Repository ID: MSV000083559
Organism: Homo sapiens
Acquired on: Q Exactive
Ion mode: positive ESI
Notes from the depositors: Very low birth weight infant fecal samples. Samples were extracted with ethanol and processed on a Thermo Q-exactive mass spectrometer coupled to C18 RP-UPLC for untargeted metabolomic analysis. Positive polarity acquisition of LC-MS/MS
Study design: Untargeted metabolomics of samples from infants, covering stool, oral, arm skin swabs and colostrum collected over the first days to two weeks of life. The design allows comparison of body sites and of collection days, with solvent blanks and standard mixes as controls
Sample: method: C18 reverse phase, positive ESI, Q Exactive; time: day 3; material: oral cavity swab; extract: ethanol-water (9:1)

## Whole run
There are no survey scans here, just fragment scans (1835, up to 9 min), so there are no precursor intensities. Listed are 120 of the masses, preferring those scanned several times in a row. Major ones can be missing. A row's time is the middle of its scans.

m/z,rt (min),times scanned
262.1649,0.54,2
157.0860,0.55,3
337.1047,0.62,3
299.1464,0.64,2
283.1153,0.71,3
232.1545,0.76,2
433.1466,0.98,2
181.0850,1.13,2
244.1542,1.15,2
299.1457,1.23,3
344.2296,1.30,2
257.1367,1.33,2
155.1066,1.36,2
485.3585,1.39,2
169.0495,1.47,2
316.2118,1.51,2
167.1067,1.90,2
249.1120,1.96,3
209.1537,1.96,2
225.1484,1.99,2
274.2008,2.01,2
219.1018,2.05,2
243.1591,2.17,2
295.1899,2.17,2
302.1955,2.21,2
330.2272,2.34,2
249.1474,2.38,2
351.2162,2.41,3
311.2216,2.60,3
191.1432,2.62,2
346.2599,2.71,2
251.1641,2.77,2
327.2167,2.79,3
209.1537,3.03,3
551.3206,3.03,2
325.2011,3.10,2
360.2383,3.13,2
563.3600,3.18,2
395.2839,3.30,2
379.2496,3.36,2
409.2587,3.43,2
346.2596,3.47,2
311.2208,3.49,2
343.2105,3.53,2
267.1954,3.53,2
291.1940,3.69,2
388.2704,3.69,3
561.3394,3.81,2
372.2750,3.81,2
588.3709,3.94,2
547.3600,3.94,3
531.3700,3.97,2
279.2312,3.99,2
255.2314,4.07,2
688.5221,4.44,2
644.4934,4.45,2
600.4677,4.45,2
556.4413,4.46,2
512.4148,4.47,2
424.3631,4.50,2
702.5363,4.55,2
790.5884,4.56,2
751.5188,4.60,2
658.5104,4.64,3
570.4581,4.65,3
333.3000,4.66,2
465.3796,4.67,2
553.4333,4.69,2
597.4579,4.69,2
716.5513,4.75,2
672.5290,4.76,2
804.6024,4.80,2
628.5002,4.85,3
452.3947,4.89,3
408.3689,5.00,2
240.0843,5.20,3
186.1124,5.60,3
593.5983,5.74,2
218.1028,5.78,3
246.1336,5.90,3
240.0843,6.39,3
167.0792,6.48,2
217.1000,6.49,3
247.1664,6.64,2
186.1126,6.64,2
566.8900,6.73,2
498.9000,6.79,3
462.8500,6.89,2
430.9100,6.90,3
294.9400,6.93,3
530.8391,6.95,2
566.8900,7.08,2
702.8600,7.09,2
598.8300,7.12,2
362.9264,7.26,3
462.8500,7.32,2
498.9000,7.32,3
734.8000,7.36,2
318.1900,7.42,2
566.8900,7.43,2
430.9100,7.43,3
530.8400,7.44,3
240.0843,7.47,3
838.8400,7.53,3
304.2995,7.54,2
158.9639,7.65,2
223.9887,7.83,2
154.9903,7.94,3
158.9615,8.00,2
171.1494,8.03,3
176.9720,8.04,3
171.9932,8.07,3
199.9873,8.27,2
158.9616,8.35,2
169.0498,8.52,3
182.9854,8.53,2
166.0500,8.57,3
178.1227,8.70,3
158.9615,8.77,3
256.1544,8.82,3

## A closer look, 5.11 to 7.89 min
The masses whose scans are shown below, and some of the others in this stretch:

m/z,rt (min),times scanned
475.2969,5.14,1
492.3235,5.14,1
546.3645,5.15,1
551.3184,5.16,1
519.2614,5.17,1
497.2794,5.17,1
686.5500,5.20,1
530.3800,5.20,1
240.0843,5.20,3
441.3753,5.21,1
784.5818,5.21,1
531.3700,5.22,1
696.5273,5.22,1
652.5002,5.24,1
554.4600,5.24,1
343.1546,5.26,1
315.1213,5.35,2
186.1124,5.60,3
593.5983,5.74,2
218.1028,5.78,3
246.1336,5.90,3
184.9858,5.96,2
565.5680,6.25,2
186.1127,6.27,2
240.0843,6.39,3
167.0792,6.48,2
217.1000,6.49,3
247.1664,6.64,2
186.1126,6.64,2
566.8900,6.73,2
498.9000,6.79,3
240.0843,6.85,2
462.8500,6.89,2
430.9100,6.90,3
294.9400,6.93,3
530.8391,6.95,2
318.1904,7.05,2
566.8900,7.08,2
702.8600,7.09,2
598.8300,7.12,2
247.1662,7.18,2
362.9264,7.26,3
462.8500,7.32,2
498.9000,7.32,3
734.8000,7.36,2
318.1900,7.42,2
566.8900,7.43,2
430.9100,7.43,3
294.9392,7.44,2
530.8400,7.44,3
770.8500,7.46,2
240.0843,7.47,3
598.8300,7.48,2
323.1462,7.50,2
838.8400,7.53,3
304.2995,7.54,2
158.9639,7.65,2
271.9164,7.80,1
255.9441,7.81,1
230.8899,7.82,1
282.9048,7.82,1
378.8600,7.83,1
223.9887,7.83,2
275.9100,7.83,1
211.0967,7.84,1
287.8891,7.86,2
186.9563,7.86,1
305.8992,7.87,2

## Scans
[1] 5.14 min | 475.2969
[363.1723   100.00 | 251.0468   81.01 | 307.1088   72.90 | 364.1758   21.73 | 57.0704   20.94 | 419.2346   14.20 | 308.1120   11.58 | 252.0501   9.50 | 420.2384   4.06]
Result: Likely formula C28H43O4P ([M+H]+, ion C28H44O4P+). Confidence 0.90.
Peak assignments:
- 57.0704 C4H9+
- 251.0468 C12H12O4P+
- 307.1088 C16H20O4P+
- 363.1723 C20H28O4P+
- 419.2346 C24H36O4P+ (loss of C4H8)

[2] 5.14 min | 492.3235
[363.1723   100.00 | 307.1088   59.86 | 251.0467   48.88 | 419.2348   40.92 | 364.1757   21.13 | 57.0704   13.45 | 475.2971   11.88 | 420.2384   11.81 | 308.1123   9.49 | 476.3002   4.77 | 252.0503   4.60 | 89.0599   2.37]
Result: Appears at about the same time as scan 1, and together they fit one molecule, C28H43O4P, as [M+H]+ there and [M+NH4]+ here. Tentatively bis(2,4-ditert-butylphenyl) hydrogen phosphate, CC(C)(C)c1ccc(OP(=O)(O)Oc2ccc(C(C)(C)C)cc2C(C)(C)C)c(C(C)(C)C)c1 (C28H43O4P, [M+NH4]+). Confidence 0.64.
Possible structures for C28H43O4P [M+NH4]+ (probability):
- bis(2,4-ditert-butylphenyl) hydrogen phosphate, CC(C)(C)c1ccc(OP(=O)(O)Oc2ccc(C(C)(C)C)cc2C(C)(C)C)c(C(C)(C)C)c1: 0.64
- bis(2,6-ditert-butylphenyl) hydrogen phosphate, CC(C)(C)c1cccc(C(C)(C)C)c1OP(=O)(O)Oc1c(C(C)(C)C)cccc1C(C)(C)C: 0.04
- bis(3,5-ditert-butylphenyl) hydrogen phosphate, CC(C)(C)c1cc(OP(=O)(O)Oc2cc(C(C)(C)C)cc(C(C)(C)C)c2)cc(C(C)(C)C)c1: 0.03
- other: 0.29
Peak assignments:
- 57.0704 C4H9+
- 251.0467 C12H12O4P+
- 307.1088 C16H20O4P+
- 363.1723 C20H28O4P+
- 419.2348 C24H36O4P+ (loss of C4H11N)
- 475.2971 C28H44O4P+ (loss of NH3)

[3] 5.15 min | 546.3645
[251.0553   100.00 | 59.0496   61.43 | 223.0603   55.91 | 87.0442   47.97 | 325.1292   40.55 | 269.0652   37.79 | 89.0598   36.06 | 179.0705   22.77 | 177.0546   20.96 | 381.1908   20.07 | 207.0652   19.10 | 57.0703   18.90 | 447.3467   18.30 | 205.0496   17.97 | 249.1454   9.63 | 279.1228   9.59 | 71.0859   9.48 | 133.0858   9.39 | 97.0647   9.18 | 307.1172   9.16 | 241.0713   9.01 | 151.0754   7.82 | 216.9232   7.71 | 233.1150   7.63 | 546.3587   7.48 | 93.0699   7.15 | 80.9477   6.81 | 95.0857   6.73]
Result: Likely formula C28H48O9 ([M+NH4]+, ion C28H52NO9+). A better scan would help confirm this. Confidence 0.82.
Peak assignments:
- 57.0703 C4H9+
- 59.0496 C3H7O+
- 71.0859 C5H11+
- 87.0442 C4H7O2+
- 89.0598 C4H9O2+
- 93.0699 C7H9+
- 95.0857 C7H11+
- 97.0647 C6H9O+
- 133.0858 C6H13O3+
- 151.0754 C9H11O2+
- 177.0546 C10H9O3+
- 179.0705 C10H11O3+
- 205.0496 C11H9O4+
- 207.0652 C11H11O4+
- 223.0603 C11H11O5+
- 241.0713 C11H13O6+
- 251.0553 C12H11O6+
- 269.0652 C12H13O7+
- 279.1228 C15H19O5+
- 546.3587 C28H52NO9+ (precursor)

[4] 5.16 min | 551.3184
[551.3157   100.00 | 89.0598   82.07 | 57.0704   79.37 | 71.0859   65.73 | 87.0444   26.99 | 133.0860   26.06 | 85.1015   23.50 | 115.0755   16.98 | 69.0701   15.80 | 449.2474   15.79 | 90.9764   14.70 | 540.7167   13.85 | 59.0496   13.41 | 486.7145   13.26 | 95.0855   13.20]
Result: Comes out with scan 3, and together they fit one molecule, C28H48O9, as [M+NH4]+ there and [M+Na]+ here. The ion is then C28H48NaO9+.
Peak assignments:
- 57.0704 C4H9+
- 59.0496 C3H7O+
- 69.0701 C5H9+
- 71.0859 C5H11+
- 85.1015 C6H13+
- 87.0444 C4H7O2+
- 89.0598 C4H9O2+
- 95.0855 C7H11+
- 115.0755 C6H11O2+
- 133.0860 C6H13O3+
- 449.2474 C23H38NaO7+
- 551.3157 C28H48NaO9+ (precursor)

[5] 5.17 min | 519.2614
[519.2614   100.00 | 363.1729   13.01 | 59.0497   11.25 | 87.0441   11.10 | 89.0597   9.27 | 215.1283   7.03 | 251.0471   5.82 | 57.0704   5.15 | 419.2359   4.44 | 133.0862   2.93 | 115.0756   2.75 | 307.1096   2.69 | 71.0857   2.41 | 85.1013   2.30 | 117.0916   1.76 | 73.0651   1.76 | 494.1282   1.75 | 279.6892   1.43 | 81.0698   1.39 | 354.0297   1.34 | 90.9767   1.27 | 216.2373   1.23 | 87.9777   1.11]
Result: Appears at about the same time as scan 2, and the two masses fit one molecule, C28H43O4P, as [M+NH4]+ there and [M+2Na-H]+ here. Without that clue: Tentative formulas, best first: C25H45O7P2+ 0.10. By mass alone: 89.0597 C4H9O2+, 87.0441 C4H7O2+, 85.1013 C6H13+, 71.0857 C5H11+, 59.0497 C3H7O+, 57.0704 C4H9+.

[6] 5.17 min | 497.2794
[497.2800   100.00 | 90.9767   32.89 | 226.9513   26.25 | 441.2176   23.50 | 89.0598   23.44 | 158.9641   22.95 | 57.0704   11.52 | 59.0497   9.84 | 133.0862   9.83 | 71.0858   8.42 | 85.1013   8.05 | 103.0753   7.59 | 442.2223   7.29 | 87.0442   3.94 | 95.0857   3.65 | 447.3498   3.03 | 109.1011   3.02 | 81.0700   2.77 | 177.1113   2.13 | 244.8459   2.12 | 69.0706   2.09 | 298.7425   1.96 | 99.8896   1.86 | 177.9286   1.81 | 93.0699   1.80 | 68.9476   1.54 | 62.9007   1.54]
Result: Appears at about the same time as scan 2, and the two masses fit one molecule, C28H43O4P, as [M+NH4]+ there and [M+Na]+ here. The ion is then C28H43NaO4P+.

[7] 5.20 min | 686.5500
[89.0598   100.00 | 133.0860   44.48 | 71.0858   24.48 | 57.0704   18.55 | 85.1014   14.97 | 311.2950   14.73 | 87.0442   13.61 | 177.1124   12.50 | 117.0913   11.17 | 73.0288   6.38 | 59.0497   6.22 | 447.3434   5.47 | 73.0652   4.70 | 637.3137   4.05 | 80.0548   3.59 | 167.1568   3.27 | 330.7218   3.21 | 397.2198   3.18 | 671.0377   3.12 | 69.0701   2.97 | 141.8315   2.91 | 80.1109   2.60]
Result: By mass alone: 89.0598 C4H9O2+, 87.0442 C4H7O2+, 85.1014 C6H13+, 73.0288 C3H5O2+, 71.0858 C5H11+, 59.0497 C3H7O+, 57.0704 C4H9+.

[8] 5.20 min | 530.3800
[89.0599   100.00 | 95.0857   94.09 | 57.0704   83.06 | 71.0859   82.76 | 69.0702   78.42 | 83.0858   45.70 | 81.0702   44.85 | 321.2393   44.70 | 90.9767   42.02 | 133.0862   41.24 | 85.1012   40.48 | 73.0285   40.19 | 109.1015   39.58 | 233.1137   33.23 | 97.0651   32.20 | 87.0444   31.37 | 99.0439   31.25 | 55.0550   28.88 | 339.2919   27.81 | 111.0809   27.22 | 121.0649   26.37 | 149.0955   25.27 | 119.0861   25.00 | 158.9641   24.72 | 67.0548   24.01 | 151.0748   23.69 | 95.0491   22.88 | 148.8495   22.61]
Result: Tentative formulas, best first: C27H52N3O7+ 0.14. By mass alone: 119.0861 C9H11+, 109.1015 C8H13+, 95.0857 C7H11+, 89.0599 C4H9O2+, 87.0444 C4H7O2+, 85.1012 C6H13+, 83.0858 C6H11+, 81.0702 C6H9+, 73.0285 C3H5O2+, 71.0859 C5H11+, 69.0702 C5H9+, 67.0548 C5H7+, 57.0704 C4H9+, 55.0550 C4H7+.

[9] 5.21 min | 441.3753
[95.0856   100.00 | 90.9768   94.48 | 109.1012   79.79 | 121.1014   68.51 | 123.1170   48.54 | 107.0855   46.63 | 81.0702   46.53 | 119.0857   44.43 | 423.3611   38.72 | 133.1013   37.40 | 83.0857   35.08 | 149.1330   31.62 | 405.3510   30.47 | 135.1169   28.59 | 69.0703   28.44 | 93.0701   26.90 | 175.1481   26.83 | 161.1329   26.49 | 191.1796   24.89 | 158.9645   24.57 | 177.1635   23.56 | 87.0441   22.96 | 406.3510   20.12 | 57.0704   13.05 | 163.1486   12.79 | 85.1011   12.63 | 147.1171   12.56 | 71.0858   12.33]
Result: Likely formula C30H48O2 ([M+H]+, ion C30H49O2+). Confidence 0.80. Class: Prenol lipids.
Possible structures for C30H48O2 [M+H]+ (probability):
- allobetulone, CC1(C)CCC23CCC4(C)C(CCC5C6(C)CCC(=O)C(C)(C)C6CCC54C)C2C1OC3: 0.08
- Canophyllal, CC1C(=O)CCC2C1(C)CCC1C2(C)CCC2(C)C3CC(C)(C)CCC3(C=O)CCC12C: 0.06
- other: 0.86
Peak assignments:
- 57.0704 C4H9+
- 69.0703 C5H9+
- 71.0858 C5H11+
- 81.0702 C6H9+
- 83.0857 C6H11+
- 85.1011 C6H13+
- 87.0441 C4H7O2+
- 93.0701 C7H9+
- 95.0856 C7H11+
- 107.0855 C8H11+
- 109.1012 C8H13+
- 119.0857 C9H11+
- 121.1014 C9H13+
- 123.1170 C9H15+
- 133.1013 C10H13+
- 135.1169 C10H15+
- 147.1171 C11H15+
- 149.1330 C11H17+
- 161.1329 C12H17+
- 163.1486 C12H19+
- 175.1481 C13H19+
- 177.1635 C13H21+
- 191.1796 C14H23+
- 405.3510 C30H45+ (loss of 2 H2O)
- 423.3611 C30H47O+ (loss of H2O)

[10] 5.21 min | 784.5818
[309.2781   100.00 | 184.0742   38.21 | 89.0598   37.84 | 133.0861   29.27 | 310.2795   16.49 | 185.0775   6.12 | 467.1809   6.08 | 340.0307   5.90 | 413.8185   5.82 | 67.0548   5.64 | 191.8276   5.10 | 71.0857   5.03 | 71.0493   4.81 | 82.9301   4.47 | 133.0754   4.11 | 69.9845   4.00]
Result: By mass alone: 89.0598 C4H9O2+, 71.0857 C5H11+, 67.0548 C5H7+.

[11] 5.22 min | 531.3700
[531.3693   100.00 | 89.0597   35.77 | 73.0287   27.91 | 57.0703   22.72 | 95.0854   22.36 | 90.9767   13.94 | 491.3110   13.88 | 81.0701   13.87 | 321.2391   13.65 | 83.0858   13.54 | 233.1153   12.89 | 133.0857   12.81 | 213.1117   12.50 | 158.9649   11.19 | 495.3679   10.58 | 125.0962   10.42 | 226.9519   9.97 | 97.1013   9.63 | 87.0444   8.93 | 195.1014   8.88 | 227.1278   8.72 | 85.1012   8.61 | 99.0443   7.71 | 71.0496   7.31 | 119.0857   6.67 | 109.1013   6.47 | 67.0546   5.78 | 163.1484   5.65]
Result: Likely formula C27H56O7 ([M+K]+, ion C27H56KO7+). Another ion of the same compound would help confirm this. Confidence 0.75.
Peak assignments:
- 57.0703 C4H9+
- 67.0546 C5H7+
- 71.0496 C4H7O+
- 73.0287 C3H5O2+
- 81.0701 C6H9+
- 83.0858 C6H11+
- 85.1012 C6H13+
- 87.0444 C4H7O2+
- 95.0854 C7H11+
- 97.1013 C7H13+
- 99.0443 C5H7O2+
- 109.1013 C8H13+
- 119.0857 C9H11+
- 125.0962 C8H13O+
- 163.1484 C12H19+
- 195.1014 C11H15O3+
- 213.1117 C11H17O4+
- 227.1278 C12H19O4+
- 531.3693 C27H56KO7+ (precursor)

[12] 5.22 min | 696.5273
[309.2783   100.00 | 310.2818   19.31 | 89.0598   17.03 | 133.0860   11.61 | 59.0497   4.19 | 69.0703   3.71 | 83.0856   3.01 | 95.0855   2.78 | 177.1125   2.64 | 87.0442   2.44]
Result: Tentatively CCCCCCCCC=CCCCCCCCC(=O)OCCOCCOCCOCCOCCOCCOCCOCCOCCO or a related isomer (C36H70O11, [M+NH4]+). Confidence 0.65.
Peak assignments:
- 59.0497 C3H7O+
- 89.0598 C4H9O2+
- 133.0860 C6H13O3+
- 309.2783 C20H37O2+

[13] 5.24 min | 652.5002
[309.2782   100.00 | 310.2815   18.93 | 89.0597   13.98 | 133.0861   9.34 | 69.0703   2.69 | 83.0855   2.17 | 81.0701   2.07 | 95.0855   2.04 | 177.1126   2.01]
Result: Tentatively CCCCCCCCC=CCCCCCCCC(=O)OCCOCCOCCOCCOCCOCCOCCOCCO or a related isomer (C34H66O10, [M+NH4]+). Confidence 0.59.
Peak assignments:
- 309.2782 C20H37O2+

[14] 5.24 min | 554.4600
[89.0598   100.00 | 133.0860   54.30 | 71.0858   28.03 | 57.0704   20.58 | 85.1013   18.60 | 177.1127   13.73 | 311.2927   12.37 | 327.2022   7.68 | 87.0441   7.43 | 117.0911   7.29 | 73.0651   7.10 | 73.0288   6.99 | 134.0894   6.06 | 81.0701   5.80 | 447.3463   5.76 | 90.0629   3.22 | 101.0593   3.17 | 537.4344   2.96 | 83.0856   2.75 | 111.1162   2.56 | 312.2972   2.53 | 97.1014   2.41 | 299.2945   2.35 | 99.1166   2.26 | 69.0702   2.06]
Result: Tentatively CCCCCCCCCCCCCCCOCCOCCOCCOCCOCCOCCOCCO or a related isomer (C29H60O8, [M+NH4]+). Confidence 0.52.
Possible structures for C29H60O8 [M+NH4]+ (probability):
- CCCCCCCCCCCCCCCOCCOCCOCCOCCOCCOCCOCCO: 0.38
- other: 0.62
Peak assignments:
- 57.0704 C4H9+
- 71.0858 C5H11+
- 73.0288 C3H5O2+
- 73.0651 C4H9O+
- 81.0701 C6H9+
- 85.1013 C6H13+
- 87.0441 C4H7O2+
- 117.0911 C6H13O2+
- 327.2022 C14H31O8+

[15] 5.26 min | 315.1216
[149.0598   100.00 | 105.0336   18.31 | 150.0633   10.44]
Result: [M+H]+ of C18H18O5, probably Diethylene glycol dibenzoate, O=C(OCCOCCOC(=O)c1ccccc1)c1ccccc1. Confidence 0.84.
Possible structures for C18H18O5 [M+H]+ (probability):
- Diethylene glycol dibenzoate, O=C(OCCOCCOC(=O)c1ccccc1)c1ccccc1: 0.84
- other: 0.16
Peak assignments:
- 105.0336 C7H5O+ benzoyl
- 149.0598 C9H9O2+

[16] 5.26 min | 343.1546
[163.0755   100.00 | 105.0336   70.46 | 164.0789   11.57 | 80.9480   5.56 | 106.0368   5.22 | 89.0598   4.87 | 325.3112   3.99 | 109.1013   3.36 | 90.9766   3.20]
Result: Tentatively Di(propylene glycol) dibenzoate, CC(COCC(C)OC(=O)c1ccccc1)OC(=O)c1ccccc1 (C20H22O5, [M+H]+). Confidence 0.60.
Possible structures for C20H22O5 [M+H]+ (probability):
- Di(propylene glycol) dibenzoate, CC(COCC(C)OC(=O)c1ccccc1)OC(=O)c1ccccc1: 0.60
- 2-(2-benzoyloxypropoxy)propyl benzoate, CC(COC(=O)c1ccccc1)OCC(C)OC(=O)c1ccccc1: 0.11
- 3-(3-benzoyloxypropoxy)propyl benzoate, O=C(OCCCOCCCOC(=O)c1ccccc1)c1ccccc1: 0.10
- 2-(1-benzoyloxypropan-2-yloxy)propyl benzoate, CC(COC(=O)c1ccccc1)OC(C)COC(=O)c1ccccc1: 0.09
- other: 0.10
Peak assignments:
- 105.0336 C7H5O+
- 163.0755 C10H11O2+

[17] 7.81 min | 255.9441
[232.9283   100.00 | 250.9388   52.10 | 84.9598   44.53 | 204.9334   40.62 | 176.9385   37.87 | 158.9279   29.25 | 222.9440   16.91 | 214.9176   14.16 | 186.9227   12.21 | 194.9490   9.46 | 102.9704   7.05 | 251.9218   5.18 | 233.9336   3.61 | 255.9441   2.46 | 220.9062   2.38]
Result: Reads as inorganic or metal-containing ion. Confidence 0.80.

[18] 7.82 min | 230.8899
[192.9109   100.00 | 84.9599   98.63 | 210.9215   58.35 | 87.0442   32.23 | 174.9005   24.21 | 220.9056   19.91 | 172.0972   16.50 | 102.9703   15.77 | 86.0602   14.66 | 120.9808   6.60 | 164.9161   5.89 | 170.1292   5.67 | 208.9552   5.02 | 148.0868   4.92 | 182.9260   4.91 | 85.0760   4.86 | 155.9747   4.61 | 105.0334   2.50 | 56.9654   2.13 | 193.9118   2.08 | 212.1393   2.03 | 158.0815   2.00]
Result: Reads as inorganic or metal-containing ion. Confidence 0.80.

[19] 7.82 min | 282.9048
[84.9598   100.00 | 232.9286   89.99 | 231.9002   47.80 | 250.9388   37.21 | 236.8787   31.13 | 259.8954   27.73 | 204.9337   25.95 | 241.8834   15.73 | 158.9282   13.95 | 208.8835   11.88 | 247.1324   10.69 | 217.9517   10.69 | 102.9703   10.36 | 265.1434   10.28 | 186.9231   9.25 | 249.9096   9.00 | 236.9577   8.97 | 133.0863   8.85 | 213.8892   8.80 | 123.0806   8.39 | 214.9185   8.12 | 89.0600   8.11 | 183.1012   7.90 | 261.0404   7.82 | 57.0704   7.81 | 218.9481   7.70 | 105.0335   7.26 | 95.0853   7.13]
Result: Reads as inorganic or metal-containing ion. Confidence 0.80.

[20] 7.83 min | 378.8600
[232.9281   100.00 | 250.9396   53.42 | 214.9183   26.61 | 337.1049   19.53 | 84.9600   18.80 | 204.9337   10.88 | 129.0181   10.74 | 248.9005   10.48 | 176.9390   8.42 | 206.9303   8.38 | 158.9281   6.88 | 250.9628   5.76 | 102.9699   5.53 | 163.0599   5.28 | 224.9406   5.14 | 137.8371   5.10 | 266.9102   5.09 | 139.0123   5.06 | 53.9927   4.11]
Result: Reads as inorganic or metal-containing ion. Confidence 0.80.

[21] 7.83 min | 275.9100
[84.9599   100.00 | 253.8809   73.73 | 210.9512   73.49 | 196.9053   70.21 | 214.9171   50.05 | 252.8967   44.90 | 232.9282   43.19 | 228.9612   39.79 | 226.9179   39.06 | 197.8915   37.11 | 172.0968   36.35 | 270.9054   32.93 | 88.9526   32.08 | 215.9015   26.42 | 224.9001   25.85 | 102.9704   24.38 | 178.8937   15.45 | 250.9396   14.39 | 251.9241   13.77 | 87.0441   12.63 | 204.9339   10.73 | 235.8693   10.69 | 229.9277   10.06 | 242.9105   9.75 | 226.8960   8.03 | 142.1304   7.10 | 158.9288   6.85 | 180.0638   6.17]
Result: Reads as inorganic or metal-containing ion. Confidence 0.80.

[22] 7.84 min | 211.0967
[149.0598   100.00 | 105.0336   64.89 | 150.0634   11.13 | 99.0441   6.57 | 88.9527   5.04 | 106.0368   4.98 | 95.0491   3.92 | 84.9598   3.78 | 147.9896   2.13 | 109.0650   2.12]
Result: Tentatively 2-(2-Hydroxyethoxy)ethyl benzoate, O=C(OCCOCCO)c1ccccc1 or a related isomer (C11H14O4, [M+H]+). Confidence 0.52.
Possible structures for C11H14O4 [M+H]+ (probability):
- 2-(2-Hydroxyethoxy)ethyl benzoate, O=C(OCCOCCO)c1ccccc1: 0.45
- other: 0.55
Peak assignments:
- 99.0441 C5H7O2+
- 105.0336 C7H5O+
- 149.0598 C9H9O2+ (loss of C2H6O2)

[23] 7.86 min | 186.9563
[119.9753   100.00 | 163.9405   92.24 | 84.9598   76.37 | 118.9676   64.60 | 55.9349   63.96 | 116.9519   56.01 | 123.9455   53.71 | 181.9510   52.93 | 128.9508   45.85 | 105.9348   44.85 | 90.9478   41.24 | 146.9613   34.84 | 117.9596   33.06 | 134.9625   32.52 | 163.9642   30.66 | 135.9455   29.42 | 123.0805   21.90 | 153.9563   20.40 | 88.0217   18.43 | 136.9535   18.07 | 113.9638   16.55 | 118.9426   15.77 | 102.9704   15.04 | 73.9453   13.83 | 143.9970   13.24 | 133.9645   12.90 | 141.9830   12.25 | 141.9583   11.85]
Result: Reads as inorganic or metal-containing ion. Confidence 0.80.

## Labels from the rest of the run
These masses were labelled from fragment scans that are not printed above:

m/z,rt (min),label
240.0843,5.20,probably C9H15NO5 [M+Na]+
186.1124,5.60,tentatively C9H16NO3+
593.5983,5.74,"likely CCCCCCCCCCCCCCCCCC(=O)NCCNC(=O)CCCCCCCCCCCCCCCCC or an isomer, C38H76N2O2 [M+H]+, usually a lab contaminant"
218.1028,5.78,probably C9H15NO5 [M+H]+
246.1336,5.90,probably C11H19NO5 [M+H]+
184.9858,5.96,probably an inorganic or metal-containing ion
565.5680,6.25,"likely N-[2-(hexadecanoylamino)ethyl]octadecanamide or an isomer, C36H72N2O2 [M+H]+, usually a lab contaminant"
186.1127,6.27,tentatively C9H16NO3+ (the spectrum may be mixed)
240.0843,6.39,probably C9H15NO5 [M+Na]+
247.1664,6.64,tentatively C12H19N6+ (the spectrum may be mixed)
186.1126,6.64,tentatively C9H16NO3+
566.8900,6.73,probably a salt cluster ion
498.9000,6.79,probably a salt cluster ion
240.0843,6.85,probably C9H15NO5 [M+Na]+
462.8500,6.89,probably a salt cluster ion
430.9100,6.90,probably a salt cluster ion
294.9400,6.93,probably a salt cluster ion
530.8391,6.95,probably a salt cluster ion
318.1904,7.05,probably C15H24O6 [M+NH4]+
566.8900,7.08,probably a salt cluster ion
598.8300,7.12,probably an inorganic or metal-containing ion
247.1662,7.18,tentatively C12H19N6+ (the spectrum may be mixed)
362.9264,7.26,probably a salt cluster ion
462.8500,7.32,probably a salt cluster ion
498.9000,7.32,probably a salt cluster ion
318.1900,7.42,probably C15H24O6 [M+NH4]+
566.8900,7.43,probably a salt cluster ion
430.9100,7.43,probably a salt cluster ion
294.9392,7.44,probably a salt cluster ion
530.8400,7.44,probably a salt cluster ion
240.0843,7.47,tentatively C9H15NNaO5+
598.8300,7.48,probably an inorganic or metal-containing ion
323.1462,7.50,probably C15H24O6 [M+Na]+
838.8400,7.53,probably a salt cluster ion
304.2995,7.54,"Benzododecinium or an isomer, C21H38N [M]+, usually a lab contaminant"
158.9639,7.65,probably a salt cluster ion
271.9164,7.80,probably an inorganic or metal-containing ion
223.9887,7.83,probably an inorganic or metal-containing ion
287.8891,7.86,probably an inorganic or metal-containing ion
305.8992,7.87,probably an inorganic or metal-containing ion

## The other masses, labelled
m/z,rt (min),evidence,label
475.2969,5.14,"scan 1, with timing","probably [M+H]+ of the molecule that gives 492.3235 (C28H43O4P), usually a lab contaminant"
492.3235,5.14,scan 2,"tentatively bis(2,4-ditert-butylphenyl) hydrogen phosphate, C28H43O4P [M+NH4]+, usually a lab contaminant"
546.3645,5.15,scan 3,probably C28H48O9 [M+NH4]+
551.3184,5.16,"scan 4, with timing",probably [M+Na]+ of the molecule that gives 546.3645 (C28H48O9)
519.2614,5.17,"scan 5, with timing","probably [M+2Na-H]+ of the molecule that gives 492.3235 (C28H43O4P), usually a lab contaminant"
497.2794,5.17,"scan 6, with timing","probably [M+Na]+ of the molecule that gives 492.3235 (C28H43O4P), usually a lab contaminant"
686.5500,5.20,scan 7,unknown
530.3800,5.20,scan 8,unknown
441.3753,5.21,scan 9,probably C30H48O2 [M+H]+
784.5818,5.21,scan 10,unknown
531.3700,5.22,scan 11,probably C27H56O7 [M+K]+
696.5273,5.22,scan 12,"tentatively CCCCCCCCC=CCCCCCCCC(=O)OCCOCCOCCOCCOCCOCCOCCOCCOCCO or an isomer, C36H70O11 [M+NH4]+, usually a lab contaminant"
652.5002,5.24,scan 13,"tentatively CCCCCCCCC=CCCCCCCCC(=O)OCCOCCOCCOCCOCCOCCOCCOCCO or an isomer, C34H66O10 [M+NH4]+, usually a lab contaminant"
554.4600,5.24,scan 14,"tentatively CCCCCCCCCCCCCCCOCCOCCOCCOCCOCCOCCOCCO or an isomer, C29H60O8 [M+NH4]+, usually a lab contaminant"
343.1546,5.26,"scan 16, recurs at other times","tentatively Di(propylene glycol) dibenzoate, C20H22O5 [M+H]+, usually a lab contaminant (perhaps background, or a peak's tail)"
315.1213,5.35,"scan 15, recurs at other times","likely Diethylene glycol dibenzoate, C18H18O5 [M+H]+, usually a lab contaminant (perhaps background, or a peak's tail)"
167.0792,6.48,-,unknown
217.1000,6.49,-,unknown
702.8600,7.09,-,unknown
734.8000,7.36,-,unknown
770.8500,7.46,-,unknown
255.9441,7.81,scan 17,probably an inorganic or metal-containing ion
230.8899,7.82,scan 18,probably an inorganic or metal-containing ion
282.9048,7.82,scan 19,probably an inorganic or metal-containing ion
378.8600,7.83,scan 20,probably an inorganic or metal-containing ion
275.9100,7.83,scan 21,probably an inorganic or metal-containing ion
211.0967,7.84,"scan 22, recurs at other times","tentatively 2-(2-Hydroxyethoxy)ethyl benzoate or an isomer, C11H14O4 [M+H]+, usually a lab contaminant (perhaps background, or a peak's tail)"
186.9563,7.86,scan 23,probably an inorganic or metal-containing ion

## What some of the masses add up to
- At 5.14 min, 4 masses probably come from one molecule, tentatively bis(2,4-ditert-butylphenyl) hydrogen phosphate (C28H43O4P), usually a lab contaminant: 492.3235 [M+NH4]+, 475.2969 [M+H]+, 497.2794 [M+Na]+ and 519.2614 [M+2Na-H]+.
- At 5.15 min, 2 masses probably come from one molecule, C28H48O9: 546.3645 [M+NH4]+ and 551.3184 [M+Na]+.